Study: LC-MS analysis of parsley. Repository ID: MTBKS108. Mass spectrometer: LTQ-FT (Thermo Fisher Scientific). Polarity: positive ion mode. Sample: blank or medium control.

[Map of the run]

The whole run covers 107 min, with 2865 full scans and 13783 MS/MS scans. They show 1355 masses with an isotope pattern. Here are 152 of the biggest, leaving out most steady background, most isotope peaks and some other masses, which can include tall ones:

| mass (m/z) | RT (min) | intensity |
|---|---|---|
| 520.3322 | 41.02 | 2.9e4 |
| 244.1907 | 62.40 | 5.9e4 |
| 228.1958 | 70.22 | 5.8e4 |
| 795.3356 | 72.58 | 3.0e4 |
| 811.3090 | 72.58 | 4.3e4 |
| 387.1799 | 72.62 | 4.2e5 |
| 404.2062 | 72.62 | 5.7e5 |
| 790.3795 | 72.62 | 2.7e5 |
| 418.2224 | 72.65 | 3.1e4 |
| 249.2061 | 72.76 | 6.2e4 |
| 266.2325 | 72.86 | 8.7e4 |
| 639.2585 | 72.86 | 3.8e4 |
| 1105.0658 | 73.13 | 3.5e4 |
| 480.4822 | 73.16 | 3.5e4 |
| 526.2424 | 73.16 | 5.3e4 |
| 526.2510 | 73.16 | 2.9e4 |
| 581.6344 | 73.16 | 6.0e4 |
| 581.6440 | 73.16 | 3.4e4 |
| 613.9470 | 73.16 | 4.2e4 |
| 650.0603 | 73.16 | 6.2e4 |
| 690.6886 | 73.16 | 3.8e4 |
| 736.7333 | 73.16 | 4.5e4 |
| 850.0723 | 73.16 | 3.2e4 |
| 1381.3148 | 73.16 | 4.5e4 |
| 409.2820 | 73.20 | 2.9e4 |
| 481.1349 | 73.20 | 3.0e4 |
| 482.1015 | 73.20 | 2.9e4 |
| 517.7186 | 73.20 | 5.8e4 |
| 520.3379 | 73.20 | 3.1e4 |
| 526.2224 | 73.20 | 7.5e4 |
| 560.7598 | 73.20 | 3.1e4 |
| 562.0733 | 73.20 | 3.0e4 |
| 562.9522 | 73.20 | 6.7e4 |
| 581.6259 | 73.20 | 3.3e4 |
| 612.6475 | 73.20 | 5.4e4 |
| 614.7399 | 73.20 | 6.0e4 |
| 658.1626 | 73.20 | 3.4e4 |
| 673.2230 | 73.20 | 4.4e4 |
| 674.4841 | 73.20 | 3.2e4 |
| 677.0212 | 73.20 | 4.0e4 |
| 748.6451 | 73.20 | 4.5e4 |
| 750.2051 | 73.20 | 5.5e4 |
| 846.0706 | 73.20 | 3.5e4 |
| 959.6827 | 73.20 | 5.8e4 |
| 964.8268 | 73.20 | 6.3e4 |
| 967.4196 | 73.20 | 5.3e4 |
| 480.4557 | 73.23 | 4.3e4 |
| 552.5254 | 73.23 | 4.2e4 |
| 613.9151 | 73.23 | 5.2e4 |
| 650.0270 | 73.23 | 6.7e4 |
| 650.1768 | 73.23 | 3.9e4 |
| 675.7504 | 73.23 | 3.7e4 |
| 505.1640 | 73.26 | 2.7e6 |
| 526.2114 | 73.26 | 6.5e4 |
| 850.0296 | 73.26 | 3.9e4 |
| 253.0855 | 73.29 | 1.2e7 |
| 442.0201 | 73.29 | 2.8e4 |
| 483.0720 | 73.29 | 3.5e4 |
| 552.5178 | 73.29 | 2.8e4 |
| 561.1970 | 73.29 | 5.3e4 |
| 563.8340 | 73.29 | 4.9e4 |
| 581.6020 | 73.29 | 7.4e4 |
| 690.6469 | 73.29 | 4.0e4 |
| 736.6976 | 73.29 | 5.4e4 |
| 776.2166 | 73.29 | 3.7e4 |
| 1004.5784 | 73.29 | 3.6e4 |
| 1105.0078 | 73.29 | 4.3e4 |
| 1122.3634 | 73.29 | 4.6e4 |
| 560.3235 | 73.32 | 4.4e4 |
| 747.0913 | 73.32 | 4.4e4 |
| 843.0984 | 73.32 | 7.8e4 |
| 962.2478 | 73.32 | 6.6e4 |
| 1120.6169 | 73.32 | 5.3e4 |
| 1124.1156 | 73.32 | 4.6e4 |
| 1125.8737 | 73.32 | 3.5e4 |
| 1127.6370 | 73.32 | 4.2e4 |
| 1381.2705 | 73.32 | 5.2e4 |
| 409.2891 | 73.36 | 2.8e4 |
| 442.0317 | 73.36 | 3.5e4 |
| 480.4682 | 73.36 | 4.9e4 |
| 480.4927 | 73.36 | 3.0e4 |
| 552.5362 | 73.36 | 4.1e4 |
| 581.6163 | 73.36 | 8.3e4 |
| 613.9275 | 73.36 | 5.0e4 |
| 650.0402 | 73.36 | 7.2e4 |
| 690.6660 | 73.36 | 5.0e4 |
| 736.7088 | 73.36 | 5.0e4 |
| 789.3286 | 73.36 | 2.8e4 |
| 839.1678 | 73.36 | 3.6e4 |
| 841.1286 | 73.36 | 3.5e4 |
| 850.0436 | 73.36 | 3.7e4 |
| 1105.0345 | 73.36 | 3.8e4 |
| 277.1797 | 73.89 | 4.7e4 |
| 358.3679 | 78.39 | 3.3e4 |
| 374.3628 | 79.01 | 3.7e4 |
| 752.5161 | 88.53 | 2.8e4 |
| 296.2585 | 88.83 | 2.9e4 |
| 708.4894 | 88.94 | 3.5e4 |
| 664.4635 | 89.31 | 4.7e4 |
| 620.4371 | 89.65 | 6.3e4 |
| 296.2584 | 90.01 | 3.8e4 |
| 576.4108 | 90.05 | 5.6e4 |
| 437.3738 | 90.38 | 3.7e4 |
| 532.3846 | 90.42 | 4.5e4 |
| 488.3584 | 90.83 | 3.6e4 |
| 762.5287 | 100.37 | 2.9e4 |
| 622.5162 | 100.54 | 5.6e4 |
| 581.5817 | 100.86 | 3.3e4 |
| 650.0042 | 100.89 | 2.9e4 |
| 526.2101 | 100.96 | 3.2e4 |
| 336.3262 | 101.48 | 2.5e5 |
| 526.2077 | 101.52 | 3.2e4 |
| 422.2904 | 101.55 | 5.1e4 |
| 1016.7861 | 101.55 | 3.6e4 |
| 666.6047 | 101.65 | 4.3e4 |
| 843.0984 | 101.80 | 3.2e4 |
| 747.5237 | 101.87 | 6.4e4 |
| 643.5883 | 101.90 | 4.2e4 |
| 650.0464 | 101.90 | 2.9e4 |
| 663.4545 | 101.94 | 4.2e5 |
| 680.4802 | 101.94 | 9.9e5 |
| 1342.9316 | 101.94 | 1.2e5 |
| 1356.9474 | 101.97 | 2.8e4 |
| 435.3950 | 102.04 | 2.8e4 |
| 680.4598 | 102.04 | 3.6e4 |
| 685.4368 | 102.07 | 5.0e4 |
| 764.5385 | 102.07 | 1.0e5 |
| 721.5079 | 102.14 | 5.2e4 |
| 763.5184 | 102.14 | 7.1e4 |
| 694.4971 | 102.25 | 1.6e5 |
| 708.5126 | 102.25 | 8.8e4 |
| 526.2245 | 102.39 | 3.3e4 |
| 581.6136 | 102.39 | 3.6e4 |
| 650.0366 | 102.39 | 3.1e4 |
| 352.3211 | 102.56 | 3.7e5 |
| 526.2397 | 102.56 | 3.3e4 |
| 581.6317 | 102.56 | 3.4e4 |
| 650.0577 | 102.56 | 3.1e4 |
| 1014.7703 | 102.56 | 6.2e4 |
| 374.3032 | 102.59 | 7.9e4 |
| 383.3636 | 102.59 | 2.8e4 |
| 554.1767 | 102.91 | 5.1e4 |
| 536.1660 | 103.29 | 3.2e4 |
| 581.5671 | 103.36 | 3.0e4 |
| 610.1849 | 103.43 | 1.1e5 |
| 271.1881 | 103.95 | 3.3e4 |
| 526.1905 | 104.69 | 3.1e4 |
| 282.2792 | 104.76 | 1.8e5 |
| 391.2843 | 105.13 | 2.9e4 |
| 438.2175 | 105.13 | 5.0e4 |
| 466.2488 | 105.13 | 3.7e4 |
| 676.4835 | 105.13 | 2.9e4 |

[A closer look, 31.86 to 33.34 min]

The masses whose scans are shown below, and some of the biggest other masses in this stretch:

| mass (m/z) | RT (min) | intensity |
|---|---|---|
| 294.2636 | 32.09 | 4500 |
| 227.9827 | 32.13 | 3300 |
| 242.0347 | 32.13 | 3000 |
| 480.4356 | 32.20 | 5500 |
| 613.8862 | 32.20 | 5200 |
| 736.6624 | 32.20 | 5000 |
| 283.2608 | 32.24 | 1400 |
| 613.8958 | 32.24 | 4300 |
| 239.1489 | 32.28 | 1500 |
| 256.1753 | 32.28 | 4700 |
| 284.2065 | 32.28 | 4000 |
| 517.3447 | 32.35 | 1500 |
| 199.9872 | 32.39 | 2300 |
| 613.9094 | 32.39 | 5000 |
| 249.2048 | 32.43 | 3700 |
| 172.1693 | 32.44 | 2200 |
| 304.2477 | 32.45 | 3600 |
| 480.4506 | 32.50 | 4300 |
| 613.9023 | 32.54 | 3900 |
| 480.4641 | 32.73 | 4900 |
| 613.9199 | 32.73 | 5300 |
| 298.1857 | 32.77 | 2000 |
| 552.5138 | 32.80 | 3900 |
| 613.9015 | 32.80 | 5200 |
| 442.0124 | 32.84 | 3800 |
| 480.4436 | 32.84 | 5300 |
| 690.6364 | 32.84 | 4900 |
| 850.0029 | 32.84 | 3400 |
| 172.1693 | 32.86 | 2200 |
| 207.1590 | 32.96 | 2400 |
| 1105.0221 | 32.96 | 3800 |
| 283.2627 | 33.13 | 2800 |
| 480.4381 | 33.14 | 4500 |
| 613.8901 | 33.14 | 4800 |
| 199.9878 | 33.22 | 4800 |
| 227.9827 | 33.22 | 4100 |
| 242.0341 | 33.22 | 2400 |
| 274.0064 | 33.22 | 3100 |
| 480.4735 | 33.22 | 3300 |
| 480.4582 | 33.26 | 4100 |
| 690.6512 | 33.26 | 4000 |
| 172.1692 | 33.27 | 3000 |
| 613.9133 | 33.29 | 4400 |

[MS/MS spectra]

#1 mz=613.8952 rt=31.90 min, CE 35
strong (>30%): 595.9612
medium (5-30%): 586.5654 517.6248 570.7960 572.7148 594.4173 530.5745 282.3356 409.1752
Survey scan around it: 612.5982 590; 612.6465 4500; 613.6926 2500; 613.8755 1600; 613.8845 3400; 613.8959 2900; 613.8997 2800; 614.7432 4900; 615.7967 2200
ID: Likely inorganic or metal-containing ion. The spectrum may be mixed.

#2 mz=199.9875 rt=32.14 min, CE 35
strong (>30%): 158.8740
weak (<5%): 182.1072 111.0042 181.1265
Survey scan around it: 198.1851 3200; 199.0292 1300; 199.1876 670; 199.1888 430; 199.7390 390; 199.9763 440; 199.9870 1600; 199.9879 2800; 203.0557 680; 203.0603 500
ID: Likely inorganic or metal-containing ion. A better scan would help confirm this. The spectrum may be mixed.

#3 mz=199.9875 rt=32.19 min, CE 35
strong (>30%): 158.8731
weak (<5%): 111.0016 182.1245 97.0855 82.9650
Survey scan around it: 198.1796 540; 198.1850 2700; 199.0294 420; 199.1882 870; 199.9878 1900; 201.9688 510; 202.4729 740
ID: Likely inorganic or metal-containing ion. A better scan would help confirm this.

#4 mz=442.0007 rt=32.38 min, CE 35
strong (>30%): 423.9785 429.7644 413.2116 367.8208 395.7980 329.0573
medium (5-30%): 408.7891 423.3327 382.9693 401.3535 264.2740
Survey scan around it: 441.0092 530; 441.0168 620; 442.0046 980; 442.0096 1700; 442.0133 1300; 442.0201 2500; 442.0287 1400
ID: Likely inorganic or metal-containing ion. The spectrum may be mixed.

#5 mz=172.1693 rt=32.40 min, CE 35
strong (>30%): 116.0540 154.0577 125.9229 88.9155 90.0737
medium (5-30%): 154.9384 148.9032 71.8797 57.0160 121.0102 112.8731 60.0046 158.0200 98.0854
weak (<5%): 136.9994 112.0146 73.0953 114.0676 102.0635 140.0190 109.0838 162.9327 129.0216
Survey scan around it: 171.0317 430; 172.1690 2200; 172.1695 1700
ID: Tentative composition C10H22NO+. Much of the strong signal is not assigned to this ion.

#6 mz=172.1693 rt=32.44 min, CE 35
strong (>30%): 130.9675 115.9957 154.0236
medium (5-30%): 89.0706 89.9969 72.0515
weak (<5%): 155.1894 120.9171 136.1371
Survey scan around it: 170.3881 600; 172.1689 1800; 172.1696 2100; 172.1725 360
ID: Tentative composition C10H22NO+. Much of the strong signal is not assigned to this ion.

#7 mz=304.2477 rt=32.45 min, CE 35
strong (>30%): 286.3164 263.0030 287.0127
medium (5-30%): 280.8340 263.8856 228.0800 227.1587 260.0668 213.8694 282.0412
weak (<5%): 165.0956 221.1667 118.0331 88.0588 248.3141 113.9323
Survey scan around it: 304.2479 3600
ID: Tentative composition C16H34NO4+. This ion alone may not settle the call. Much of the strong signal is not assigned to this ion.

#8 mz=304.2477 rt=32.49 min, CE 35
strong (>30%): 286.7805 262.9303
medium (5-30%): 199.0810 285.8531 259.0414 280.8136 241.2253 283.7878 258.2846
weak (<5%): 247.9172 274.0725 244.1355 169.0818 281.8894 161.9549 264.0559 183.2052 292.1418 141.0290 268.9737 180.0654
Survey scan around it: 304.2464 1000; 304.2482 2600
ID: Tentative composition C16H34NO4+. This ion alone may not settle the call. Much of the strong signal is not assigned to this ion.

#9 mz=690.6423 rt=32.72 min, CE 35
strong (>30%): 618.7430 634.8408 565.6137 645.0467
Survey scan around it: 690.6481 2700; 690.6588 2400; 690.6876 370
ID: Likely inorganic or metal-containing ion. The spectrum may be mixed.

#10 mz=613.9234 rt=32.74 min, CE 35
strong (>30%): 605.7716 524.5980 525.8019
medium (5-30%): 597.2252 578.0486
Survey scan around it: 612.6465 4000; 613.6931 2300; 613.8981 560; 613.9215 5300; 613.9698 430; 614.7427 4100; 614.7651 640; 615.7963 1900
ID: Likely inorganic or metal-containing ion.

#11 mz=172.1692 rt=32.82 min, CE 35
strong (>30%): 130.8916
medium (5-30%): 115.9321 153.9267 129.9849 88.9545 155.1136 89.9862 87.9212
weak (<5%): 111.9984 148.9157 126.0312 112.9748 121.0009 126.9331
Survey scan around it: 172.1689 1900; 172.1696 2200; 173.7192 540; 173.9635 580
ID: Tentative composition C10H22NO+. Much of the strong signal is not assigned to this ion.

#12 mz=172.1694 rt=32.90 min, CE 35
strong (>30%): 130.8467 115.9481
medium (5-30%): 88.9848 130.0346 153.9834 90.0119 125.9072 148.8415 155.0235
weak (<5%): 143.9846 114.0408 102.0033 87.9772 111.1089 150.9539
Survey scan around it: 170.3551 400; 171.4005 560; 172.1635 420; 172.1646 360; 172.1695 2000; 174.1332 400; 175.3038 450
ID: Tentative composition C10H22NO+. Much of the strong signal is not assigned to this ion.

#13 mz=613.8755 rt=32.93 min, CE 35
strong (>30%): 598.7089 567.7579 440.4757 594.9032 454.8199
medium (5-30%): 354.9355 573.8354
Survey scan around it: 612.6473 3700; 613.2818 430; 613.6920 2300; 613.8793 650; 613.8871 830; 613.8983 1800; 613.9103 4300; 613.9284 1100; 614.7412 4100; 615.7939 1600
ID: Likely inorganic or metal-containing ion. The spectrum may be mixed.

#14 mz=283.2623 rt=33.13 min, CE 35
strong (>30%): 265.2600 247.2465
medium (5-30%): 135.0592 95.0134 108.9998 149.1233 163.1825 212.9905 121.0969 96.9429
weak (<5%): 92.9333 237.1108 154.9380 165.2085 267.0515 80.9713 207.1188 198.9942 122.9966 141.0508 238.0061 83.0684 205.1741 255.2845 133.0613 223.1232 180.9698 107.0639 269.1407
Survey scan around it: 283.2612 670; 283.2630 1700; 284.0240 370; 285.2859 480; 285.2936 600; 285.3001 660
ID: No formula scored well. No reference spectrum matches.

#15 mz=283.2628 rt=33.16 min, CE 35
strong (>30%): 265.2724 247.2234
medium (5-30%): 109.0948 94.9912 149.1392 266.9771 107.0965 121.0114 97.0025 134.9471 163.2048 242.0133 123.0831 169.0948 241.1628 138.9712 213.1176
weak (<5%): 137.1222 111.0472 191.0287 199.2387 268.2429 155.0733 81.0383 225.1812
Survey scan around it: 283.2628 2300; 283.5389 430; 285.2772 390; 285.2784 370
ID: Tentative composition C18H35O2+. Much of the strong signal is not assigned to this ion.

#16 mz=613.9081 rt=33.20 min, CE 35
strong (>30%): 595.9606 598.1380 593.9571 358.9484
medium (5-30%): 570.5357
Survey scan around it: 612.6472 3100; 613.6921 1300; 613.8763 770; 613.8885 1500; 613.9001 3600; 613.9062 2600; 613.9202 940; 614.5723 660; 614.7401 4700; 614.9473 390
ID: Likely inorganic or metal-containing ion. The spectrum may be mixed.

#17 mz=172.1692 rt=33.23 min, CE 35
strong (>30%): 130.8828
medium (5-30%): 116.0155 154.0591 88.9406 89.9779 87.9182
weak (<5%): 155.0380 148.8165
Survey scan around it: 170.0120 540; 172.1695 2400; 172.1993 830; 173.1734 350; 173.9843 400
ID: Tentative composition C10H22NO+. A better scan would help confirm this. Much of the strong signal is not assigned to this ion.

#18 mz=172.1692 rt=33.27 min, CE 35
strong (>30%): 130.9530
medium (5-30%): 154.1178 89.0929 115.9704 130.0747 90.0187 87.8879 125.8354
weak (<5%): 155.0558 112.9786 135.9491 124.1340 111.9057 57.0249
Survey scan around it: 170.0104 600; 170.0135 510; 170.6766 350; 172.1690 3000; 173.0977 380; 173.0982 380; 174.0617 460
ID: Tentative composition C10H22NO+. Much of the strong signal is not assigned to this ion.

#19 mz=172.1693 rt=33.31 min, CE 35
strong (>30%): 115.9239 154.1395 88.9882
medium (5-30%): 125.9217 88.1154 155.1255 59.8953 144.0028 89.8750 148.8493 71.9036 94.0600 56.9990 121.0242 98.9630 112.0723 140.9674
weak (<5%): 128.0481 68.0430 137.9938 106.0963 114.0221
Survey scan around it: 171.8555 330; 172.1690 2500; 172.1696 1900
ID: Tentative composition C10H22NO+. Much of the strong signal is not assigned to this ion.

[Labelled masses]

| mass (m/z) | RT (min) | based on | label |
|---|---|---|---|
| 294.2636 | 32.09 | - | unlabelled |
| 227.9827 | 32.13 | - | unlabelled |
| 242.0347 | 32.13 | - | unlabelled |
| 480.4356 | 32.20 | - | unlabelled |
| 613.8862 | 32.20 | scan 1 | probably an inorganic or metal-containing ion |
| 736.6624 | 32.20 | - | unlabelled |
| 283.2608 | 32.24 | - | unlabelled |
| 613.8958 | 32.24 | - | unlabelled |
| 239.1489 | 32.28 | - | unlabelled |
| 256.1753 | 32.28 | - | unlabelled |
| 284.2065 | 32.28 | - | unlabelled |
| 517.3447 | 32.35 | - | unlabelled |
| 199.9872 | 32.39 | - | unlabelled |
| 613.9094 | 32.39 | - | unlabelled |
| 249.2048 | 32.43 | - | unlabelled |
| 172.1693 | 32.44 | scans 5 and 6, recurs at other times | tentatively C10H22NO+ (the spectrum may be mixed) (perhaps background, or a peak's tail) |
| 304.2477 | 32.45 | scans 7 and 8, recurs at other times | tentatively C16H34NO4+ (the spectrum may be mixed) (perhaps background, or a peak's tail) |
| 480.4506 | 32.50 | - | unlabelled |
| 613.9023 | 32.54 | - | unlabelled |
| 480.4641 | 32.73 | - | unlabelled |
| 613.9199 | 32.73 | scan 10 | probably an inorganic or metal-containing ion |
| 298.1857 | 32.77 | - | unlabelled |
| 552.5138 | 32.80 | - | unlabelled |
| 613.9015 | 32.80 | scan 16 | probably an inorganic or metal-containing ion |
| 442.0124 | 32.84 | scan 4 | probably an inorganic or metal-containing ion |
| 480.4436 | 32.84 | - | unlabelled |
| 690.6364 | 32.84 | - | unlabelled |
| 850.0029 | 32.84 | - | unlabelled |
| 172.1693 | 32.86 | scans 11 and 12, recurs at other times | tentatively C10H22NO+ (the spectrum may be mixed) (perhaps background, or a peak's tail) |
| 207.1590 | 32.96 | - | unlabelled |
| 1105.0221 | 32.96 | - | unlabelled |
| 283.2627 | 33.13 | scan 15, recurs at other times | tentatively C18H35O2+ (the spectrum may be mixed) (perhaps background, or a peak's tail) |
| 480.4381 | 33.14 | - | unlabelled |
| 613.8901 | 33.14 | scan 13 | probably an inorganic or metal-containing ion |
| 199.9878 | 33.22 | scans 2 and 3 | probably an inorganic or metal-containing ion |
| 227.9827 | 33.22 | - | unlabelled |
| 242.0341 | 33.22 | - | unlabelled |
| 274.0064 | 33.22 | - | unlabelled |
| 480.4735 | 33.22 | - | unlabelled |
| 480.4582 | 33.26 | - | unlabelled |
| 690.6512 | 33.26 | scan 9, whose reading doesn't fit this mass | unlabelled |
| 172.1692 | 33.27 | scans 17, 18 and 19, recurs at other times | tentatively C10H22NO+ (the spectrum may be mixed) (perhaps background, or a peak's tail) |
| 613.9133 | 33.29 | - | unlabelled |